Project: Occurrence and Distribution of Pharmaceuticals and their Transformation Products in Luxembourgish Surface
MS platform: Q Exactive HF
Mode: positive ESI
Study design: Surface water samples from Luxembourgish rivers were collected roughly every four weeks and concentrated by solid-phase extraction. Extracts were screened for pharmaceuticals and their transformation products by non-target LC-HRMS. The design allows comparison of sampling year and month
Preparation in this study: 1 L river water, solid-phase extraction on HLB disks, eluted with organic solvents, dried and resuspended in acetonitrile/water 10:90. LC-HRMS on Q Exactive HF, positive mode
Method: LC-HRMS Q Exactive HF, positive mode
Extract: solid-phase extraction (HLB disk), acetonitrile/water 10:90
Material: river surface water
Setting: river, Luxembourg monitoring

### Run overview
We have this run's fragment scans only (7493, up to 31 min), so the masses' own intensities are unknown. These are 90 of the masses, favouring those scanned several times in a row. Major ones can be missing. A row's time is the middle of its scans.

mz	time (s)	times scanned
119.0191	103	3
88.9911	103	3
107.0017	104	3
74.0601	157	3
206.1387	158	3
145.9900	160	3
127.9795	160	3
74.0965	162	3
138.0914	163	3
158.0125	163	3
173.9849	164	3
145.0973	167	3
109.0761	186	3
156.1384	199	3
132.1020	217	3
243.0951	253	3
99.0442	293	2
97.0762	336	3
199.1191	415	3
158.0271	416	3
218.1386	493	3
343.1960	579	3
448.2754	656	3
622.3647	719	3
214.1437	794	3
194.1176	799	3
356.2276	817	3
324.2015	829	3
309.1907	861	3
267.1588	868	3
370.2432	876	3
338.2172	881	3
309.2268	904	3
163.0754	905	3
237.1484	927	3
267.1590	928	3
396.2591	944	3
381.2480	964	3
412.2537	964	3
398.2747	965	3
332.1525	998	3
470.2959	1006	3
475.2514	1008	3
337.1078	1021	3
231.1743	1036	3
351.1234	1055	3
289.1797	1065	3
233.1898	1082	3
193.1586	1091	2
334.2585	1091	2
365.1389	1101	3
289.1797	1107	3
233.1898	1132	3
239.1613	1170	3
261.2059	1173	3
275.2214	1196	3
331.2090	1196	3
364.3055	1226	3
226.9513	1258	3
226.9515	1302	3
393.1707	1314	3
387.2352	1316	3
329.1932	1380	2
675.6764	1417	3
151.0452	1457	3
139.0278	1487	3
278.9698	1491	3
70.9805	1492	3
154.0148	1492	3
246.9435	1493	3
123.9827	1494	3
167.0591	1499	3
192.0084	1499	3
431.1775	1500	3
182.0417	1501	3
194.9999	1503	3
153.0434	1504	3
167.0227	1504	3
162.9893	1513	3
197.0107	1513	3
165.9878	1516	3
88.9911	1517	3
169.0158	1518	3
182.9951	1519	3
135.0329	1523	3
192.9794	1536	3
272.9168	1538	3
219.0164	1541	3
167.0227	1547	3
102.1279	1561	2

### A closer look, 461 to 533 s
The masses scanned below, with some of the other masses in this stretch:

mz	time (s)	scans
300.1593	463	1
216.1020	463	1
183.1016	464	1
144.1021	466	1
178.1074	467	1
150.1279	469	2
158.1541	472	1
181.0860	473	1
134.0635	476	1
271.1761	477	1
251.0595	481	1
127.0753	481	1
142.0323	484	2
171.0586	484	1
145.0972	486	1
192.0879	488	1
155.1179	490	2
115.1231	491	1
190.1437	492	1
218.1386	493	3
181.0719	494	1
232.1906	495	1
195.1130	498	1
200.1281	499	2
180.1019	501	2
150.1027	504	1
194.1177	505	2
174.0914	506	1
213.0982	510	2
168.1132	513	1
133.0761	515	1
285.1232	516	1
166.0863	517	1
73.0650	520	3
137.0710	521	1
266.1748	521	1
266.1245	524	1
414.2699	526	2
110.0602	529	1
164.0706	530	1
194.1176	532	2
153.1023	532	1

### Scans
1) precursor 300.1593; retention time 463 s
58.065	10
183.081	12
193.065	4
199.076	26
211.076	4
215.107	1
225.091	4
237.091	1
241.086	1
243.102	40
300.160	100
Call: Ion C18H22NO3+, likely [M+H]+ of C18H21NO3; structure open. Estimated probability 0.99. Likely class: Morphinans.
Chance of each structure for C18H21NO3 [M+H]+: Codeine, COc1ccc2c3c1OC1C(O)C=CC4C(C2)N(C)CCC341 (27%); COC1=CCC2C3Cc4ccc(O)c5c4C2(CCN3C)C1O5 (13%); COc1ccc2c3c1OC1C(O)C=CC4C(C)N(C)C2CC341 (12%); COc1cc2c(c3c1O3)CC1C3C=CC(O)CC23CCN1C (9%); Pseudocodeine, COc1ccc2c3c1OC1C=CC(O)C4C(C2)N(C)CCC314 (8%); not listed (31%)
Annotated peaks: 58.065 = C3H8N+; 183.081 = C13H11O+ loss of C5H11NO2; 199.076 = C13H11O2+ loss of C5H11NO; 211.076 = C14H11O2+ loss of C4H11NO; 225.091 = C15H13O2+ loss of C3H9NO; 243.102 = C15H15O3+ loss of C3H7N; 300.160 = C18H22NO3+ precursor

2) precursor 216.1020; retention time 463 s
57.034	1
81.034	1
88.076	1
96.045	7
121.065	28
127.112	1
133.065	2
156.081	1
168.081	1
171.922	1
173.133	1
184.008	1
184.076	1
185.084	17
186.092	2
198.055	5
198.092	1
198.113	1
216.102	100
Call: Composition C13H14NO2+; not identified further. Estimated probability 0.99.
Annotated peaks: 81.034 = C5H5O+ loss of C8H9NO; 96.045 = C5H6NO+ loss of C8H8O; 121.065 = C8H9O+ loss of C5H5NO; 133.065 = C9H9O+ loss of C4H5NO; 185.084 = C12H11NO+•; 186.092 = C12H12NO+ loss of CH2O; 216.102 = C13H14NO2+ precursor

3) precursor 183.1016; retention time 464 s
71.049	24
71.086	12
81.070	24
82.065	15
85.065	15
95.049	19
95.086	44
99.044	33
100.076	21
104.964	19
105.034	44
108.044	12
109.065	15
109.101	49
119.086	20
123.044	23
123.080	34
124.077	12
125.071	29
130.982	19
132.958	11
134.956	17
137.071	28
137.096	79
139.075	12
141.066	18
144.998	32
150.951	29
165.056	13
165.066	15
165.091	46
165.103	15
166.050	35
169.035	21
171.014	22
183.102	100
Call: Composition C10H15O3+; not identified further. Estimated probability 1.00.
Annotated peaks: 71.049 = C4H7O+ loss of C6H8O2; 71.086 = C5H11+ loss of C5H4O3; 81.070 = C6H9+ loss of C4H6O3; 85.065 = C5H9O+ loss of C5H6O2; 95.049 = C6H7O+ loss of C4H8O2; 95.086 = C7H11+ loss of C3H4O3; 99.044 = C5H7O2+ loss of C5H8O; 105.034 = C7H5O+; 109.065 = C7H9O+ loss of C3H6O2; 109.101 = C8H13+ loss of C2H2O3; 119.086 = C9H11+ loss of CH2O2 + H2O; 123.044 = C7H7O2+ loss of C3H8O; 123.080 = C8H11O+ loss of C2H4O2; 137.096 = C9H13O+ loss of CH2O2; 139.075 = C8H11O2+ loss of C2H4O; 165.091 = C10H13O2+ loss of H2O; 183.102 = C10H15O3+ precursor

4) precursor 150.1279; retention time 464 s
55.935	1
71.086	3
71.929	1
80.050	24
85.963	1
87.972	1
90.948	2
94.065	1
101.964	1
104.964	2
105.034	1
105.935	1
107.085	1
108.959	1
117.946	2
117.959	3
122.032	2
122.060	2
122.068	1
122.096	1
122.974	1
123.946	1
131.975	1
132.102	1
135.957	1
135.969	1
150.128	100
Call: Composition C10H16N+; not identified further. Estimated probability 0.99.
Chance of each structure for C10H16N [M]+: 1-pentylpyridin-1-ium, CCCCC[n+]1ccccc1 (16%); 1-(3-methylbutyl)pyridin-1-ium, CC(C)CC[n+]1ccccc1 (11%); 1-(2-methylbutyl)pyridin-1-ium, CCC(C)C[n+]1ccccc1 (4%); not listed (69%)
Annotated peaks: 71.086 = C5H11+ loss of C5H5N; 80.050 = C5H6N+ loss of C5H10; 122.096 = C8H12N+ loss of C2H4; 150.128 = C10H16N+ precursor

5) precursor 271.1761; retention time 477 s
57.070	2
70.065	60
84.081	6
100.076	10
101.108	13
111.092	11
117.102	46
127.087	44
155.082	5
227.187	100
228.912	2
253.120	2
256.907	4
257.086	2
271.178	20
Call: Best ion formula, uncertain: C12H23N4O3+. Estimated probability 0.58. Likely class: Carboxylic acids and derivatives.
Annotated peaks: 70.065 = C4H8N+; 84.081 = C5H10N+ loss of C7H13N3O3; 100.076 = C5H10NO+ loss of C7H13N3O2; 101.108 = C5H13N2+ loss of C7H10N2O3; 111.092 = C6H11N2+ loss of C6H12N2O3; 117.102 = C5H13N2O+ loss of C7H10N2O2; 127.087 = C6H11N2O+ loss of C6H12N2O2; 155.082 = C7H11N2O2+ loss of C5H12N2O; 227.187 = C11H23N4O+ loss of CO2; 271.178 = C12H23N4O3+ precursor

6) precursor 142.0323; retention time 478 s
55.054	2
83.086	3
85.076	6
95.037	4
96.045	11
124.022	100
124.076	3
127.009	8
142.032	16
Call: Composition C6H8NOS+; not identified further. Estimated probability 1.00.
Annotated peaks: 96.045 = C5H6NO+ loss of CH2S; 124.022 = C6H6NS+ loss of H2O; 142.032 = C6H8NOS+ precursor

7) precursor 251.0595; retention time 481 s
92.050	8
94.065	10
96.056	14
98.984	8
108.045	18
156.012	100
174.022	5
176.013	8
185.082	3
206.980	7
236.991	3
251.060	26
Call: Formula C10H10N4O2S, ion [M+H]+. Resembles Sulfadiazine (c1(S(=O)(=O)Nc2ncccn2)ccc(N)cc1) but not peak for peak; possibly an isomer. (Benzenoids > Benzene and substituted derivatives).
Annotated peaks: 92.050 = C6H6N+ loss of C4H5N3O2S; 94.065 = C6H8N+ loss of C4H3N3O2S; 96.056 = C4H6N3+ loss of C6H5NO2S; 108.045 = C6H6NO+ loss of C4H5N3OS; 156.012 = C6H6NO2S+ loss of C4H5N3; 185.082 = C10H9N4+ loss of H2O2S; 251.060 = C10H11N4O2S+ precursor

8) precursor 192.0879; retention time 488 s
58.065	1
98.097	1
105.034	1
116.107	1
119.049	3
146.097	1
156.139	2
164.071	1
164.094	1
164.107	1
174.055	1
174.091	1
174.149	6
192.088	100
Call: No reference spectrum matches. No formula scored well. Small ions: 146.097 C10H12N+, 98.097 C6H12N+, 58.065 C3H8N+.

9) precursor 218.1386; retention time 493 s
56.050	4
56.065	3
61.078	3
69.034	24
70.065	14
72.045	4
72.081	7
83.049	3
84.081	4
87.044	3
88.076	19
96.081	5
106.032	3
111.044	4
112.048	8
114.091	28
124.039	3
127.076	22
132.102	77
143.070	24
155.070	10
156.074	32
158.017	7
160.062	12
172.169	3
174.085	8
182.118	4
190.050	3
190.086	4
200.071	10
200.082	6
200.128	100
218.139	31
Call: Composition C10H20NO4+; not identified further. Estimated probability 1.00.
Annotated peaks: 69.034 = C4H5O+ loss of C6H15NO3; 70.065 = C4H8N+ loss of C6H12O4; 72.081 = C4H10N+ loss of C6H10O4; 84.081 = C5H10N+ loss of C5H10O4; 88.076 = C4H10NO+ loss of C6H10O3; 96.081 = C6H10N+ loss of C4H10O4; 111.044 = C6H7O2+; 114.091 = C6H12NO+ loss of C4H8O3; 127.076 = C7H11O2+ loss of C3H9NO2; 132.102 = C6H14NO2+ loss of C4H6O2; 143.070 = C7H11O3+ loss of C3H9NO; 155.070 = C8H11O3+; 200.128 = C10H18NO3+ loss of H2O; 218.139 = C10H20NO4+ precursor

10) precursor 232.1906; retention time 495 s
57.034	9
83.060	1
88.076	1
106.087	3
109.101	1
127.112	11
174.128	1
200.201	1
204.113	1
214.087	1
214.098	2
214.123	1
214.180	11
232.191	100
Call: Ion C12H26NO3+, likely [M+H]+ of C12H25NO3; structure open. Estimated probability 0.84.
Annotated peaks: 57.034 = C3H5O+ loss of C9H21NO2; 88.076 = C4H10NO+ loss of C8H16O2; 106.087 = C4H12NO2+ loss of C8H14O; 109.101 = C8H13+; 127.112 = C8H15O+ loss of C4H11NO2; 214.180 = C12H24NO2+ loss of H2O; 232.191 = C12H26NO3+ precursor

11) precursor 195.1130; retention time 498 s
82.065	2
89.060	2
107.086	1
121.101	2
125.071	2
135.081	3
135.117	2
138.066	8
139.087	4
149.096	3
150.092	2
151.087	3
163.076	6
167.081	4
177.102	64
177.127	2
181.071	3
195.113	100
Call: Composition C10H15N2O2+; not identified further. Estimated probability 0.99.
Annotated peaks: 135.081 = C9H11O+ loss of CH4N2O; 139.087 = C7H11N2O+ loss of C3H4O; 151.087 = C8H11N2O+ loss of C2H4O; 167.081 = C8H11N2O2+ loss of C2H4; 177.102 = C10H13N2O+ loss of H2O; 195.113 = C10H15N2O2+ precursor

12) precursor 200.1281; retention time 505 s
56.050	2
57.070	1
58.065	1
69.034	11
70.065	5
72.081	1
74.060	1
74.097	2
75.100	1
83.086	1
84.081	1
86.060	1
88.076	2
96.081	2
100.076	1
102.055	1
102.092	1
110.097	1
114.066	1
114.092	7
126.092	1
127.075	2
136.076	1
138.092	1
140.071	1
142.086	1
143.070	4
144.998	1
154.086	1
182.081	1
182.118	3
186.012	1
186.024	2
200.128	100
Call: Composition C10H18NO3+; not identified further. Estimated probability 0.99.
Annotated peaks: 56.050 = C3H6N+ loss of C7H12O3; 57.070 = C4H9+ loss of C6H9NO3; 58.065 = C3H8N+ loss of C7H10O3; 69.034 = C4H5O+ loss of C6H13NO2; 70.065 = C4H8N+ loss of C6H10O3; 72.081 = C4H10N+ loss of C6H8O3; 74.060 = C3H8NO+ loss of C7H10O2; 74.097 = C4H12N+ loss of C6H6O3; 83.086 = C6H11+ loss of C4H7NO3; 84.081 = C5H10N+ loss of C5H8O3; 86.060 = C4H8NO+ loss of C6H10O2; 88.076 = C4H10NO+ loss of C6H8O2; 96.081 = C6H10N+ loss of C4H8O3; 100.076 = C5H10NO+ loss of C5H8O2; 102.055 = C4H8NO2+ loss of C6H10O; 102.092 = C5H12NO+ loss of C5H6O2; 110.097 = C7H12N+ loss of C3H6O3; 114.092 = C6H12NO+ loss of C4H6O2; 126.092 = C7H12NO+ loss of C3H6O2; 127.075 = C7H11O2+ loss of C3H7NO; 136.076 = C8H10NO+; 138.092 = C8H12NO+ loss of C2H6O2; 140.071 = C7H10NO2+ loss of C3H8O; 142.086 = C7H12NO2+ loss of C3H6O; 143.070 = C7H11O3+ loss of C3H7N; 154.086 = C8H12NO2+ loss of C2H6O; 182.118 = C10H16NO2+ loss of H2O; 200.128 = C10H18NO3+ precursor

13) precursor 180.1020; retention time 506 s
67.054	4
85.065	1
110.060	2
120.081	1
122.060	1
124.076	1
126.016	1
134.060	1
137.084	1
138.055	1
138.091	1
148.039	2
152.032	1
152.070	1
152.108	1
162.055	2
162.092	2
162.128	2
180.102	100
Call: Composition C10H14NO2+; not identified further. Estimated probability 1.00.
Chance of each structure for C10H13NO2 [M+H]+: fusaric acid, CCCCc1ccc(C(=O)O)nc1 (19%); Maltoxazine, O=C1CCC2=C1N1CCCC1OC2 (4%); not listed (77%)
Annotated peaks: 67.054 = C5H7+ loss of C5H7NO2; 85.065 = C5H9O+ loss of C5H5NO; 110.060 = C6H8NO+ loss of C4H6O; 120.081 = C8H10N+ loss of C2H4O2; 122.060 = C7H8NO+ loss of C3H6O; 124.076 = C7H10NO+ loss of C3H4O; 134.060 = C8H8NO+ loss of C2H6O; 137.084 = C8H11NO+•; 138.055 = C7H8NO2+ loss of C3H6; 138.091 = C8H12NO+ loss of C2H2O; 152.070 = C8H10NO2+ loss of C2H4; 152.108 = C9H14NO+ loss of CO; 162.092 = C10H12NO+ loss of H2O; 180.102 = C10H14NO2+ precursor

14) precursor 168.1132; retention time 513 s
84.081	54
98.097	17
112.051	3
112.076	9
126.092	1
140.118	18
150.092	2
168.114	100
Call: Ion C8H14N3O+, likely [M+H]+ of C8H13N3O; structure open. Estimated probability 0.80.
Annotated peaks: 84.081 = C5H10N+ loss of C3H4N2O; 98.097 = C6H12N+ loss of C2H2N2O; 112.051 = C4H6N3O+ loss of C4H8; 112.076 = C6H10NO+ loss of C2H4N2; 140.118 = C7H14N3+ loss of CO; 168.114 = C8H14N3O+ precursor

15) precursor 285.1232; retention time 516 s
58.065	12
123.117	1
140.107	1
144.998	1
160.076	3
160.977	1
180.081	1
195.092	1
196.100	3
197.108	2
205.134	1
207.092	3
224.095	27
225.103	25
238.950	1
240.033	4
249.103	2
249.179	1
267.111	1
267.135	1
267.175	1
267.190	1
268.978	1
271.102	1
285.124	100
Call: Ion C16H17N2O3+, likely [M+H]+ of C16H16N2O3; structure open. Estimated probability 0.79.
Chance of each structure for C16H16N2O3 [M+H]+: 5-(9H-pyrido[3,4-b]indol-1-yl)pent-4-ene-1,2,3-triol, OCC(O)C(O)C=Cc1nccc2c1[nH]c1ccccc12 (46%); not listed (54%)
Annotated peaks: 58.065 = C3H8N+; 160.076 = C10H10NO+ loss of C6H7NO2; 196.100 = C13H12N2+•; 197.108 = C13H13N2+ loss of C3H4O3; 207.092 = C14H11N2+ loss of C2H6O3; 224.095 = C14H12N2O+•; 225.103 = C14H13N2O+ loss of C2H4O2; 249.103 = C16H13N2O+ loss of 2 H2O; 285.124 = C16H17N2O3+ precursor

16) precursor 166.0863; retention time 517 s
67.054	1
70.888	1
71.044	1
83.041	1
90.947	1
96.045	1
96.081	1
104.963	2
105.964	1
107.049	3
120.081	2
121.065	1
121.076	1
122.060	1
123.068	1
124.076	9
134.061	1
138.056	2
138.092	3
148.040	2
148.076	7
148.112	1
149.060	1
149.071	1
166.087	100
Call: Composition C9H12NO2+; not identified further. Estimated probability 0.98.
Chance of each structure for C9H11NO2 [M+H]+: O=C1CCC2=C(CCCC2=O)N1 (10%); Methacetin, COc1ccc(NC(C)=O)cc1 (7%); 5,6,7,8-tetrahydro-1H-quinoline-2,4-dione, O=C1CC(=O)C2=C(CCCC2)N1 (3%); not listed (80%)
Annotated peaks: 67.054 = C5H7+ loss of C4H5NO2; 96.045 = C5H6NO+ loss of C4H6O; 96.081 = C6H10N+ loss of C3H2O2; 107.049 = C7H7O+ loss of C2H5NO; 120.081 = C8H10N+ loss of CH2O2; 121.065 = C8H9O+ loss of CH3NO; 122.060 = C7H8NO+ loss of C2H4O; 123.068 = C7H9NO+•; 124.076 = C7H10NO+ loss of C2H2O; 134.061 = C8H8NO+ loss of CH4O; 138.056 = C7H8NO2+ loss of C2H4; 138.092 = C8H12NO+ loss of CO; 148.076 = C9H10NO+ loss of H2O; 149.060 = C9H9O2+ loss of NH3; 166.087 = C9H12NO2+ precursor

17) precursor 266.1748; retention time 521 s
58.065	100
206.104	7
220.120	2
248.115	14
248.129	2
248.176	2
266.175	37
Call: Best ion formula, uncertain: C15H24NO3+. The call may need more than this one scan. Estimated probability 0.64.
Annotated peaks: 58.065 = C3H8N+; 266.175 = C15H24NO3+ precursor

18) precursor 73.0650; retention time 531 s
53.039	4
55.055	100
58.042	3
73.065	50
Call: Ion C4H9O+, likely [M+H]+ of C4H8O; structure open. Estimated probability 0.95. Likely class: Organooxygen compounds.
Chance of each structure for C4H8O [M+H]+: Butanone, CCC(C)=O (47%); 2-methylpropanal, CC(C)C=O (11%); not listed (42%)
Annotated peaks: 55.055 = C4H7+ loss of H2O; 73.065 = C4H9O+ precursor

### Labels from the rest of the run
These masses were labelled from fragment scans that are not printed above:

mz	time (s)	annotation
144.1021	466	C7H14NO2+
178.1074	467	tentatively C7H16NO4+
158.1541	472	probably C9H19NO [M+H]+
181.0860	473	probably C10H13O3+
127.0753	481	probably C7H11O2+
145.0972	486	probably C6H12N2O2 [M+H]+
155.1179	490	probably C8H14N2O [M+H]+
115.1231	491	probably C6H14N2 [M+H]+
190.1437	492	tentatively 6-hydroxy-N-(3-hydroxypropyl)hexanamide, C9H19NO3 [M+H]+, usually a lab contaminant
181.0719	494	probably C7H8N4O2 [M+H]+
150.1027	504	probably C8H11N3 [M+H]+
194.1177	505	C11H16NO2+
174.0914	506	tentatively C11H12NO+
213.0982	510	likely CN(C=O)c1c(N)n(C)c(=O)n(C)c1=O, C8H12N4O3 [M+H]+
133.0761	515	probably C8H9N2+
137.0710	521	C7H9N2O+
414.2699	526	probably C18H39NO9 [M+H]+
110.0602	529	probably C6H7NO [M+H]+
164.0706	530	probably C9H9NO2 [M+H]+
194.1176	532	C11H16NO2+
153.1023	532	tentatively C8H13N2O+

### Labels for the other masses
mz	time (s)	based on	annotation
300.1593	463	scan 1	probably C18H21NO3 [M+H]+
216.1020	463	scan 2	C13H14NO2+
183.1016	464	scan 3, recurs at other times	C10H15O3+ (perhaps background, or a peak's tail)
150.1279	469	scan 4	C10H16N+
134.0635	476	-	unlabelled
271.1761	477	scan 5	tentatively C12H23N4O3+
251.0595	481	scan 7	tentatively Sulfadiazine or an isomer, C10H10N4O2S [M+H]+, often an added standard
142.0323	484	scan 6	C6H8NOS+
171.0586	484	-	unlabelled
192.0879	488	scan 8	unlabelled
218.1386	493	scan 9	C10H20NO4+
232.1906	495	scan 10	probably C12H25NO3 [M+H]+
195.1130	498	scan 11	C10H15N2O2+
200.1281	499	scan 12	C10H18NO3+
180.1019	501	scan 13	C10H14NO2+
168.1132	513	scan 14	probably C8H13N3O [M+H]+
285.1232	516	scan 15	probably C16H16N2O3 [M+H]+
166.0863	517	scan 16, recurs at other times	C9H12NO2+ (perhaps background, or a peak's tail)
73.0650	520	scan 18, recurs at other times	probably C4H8O [M+H]+ (perhaps background, or a peak's tail)
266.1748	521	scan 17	tentatively C15H24NO3+
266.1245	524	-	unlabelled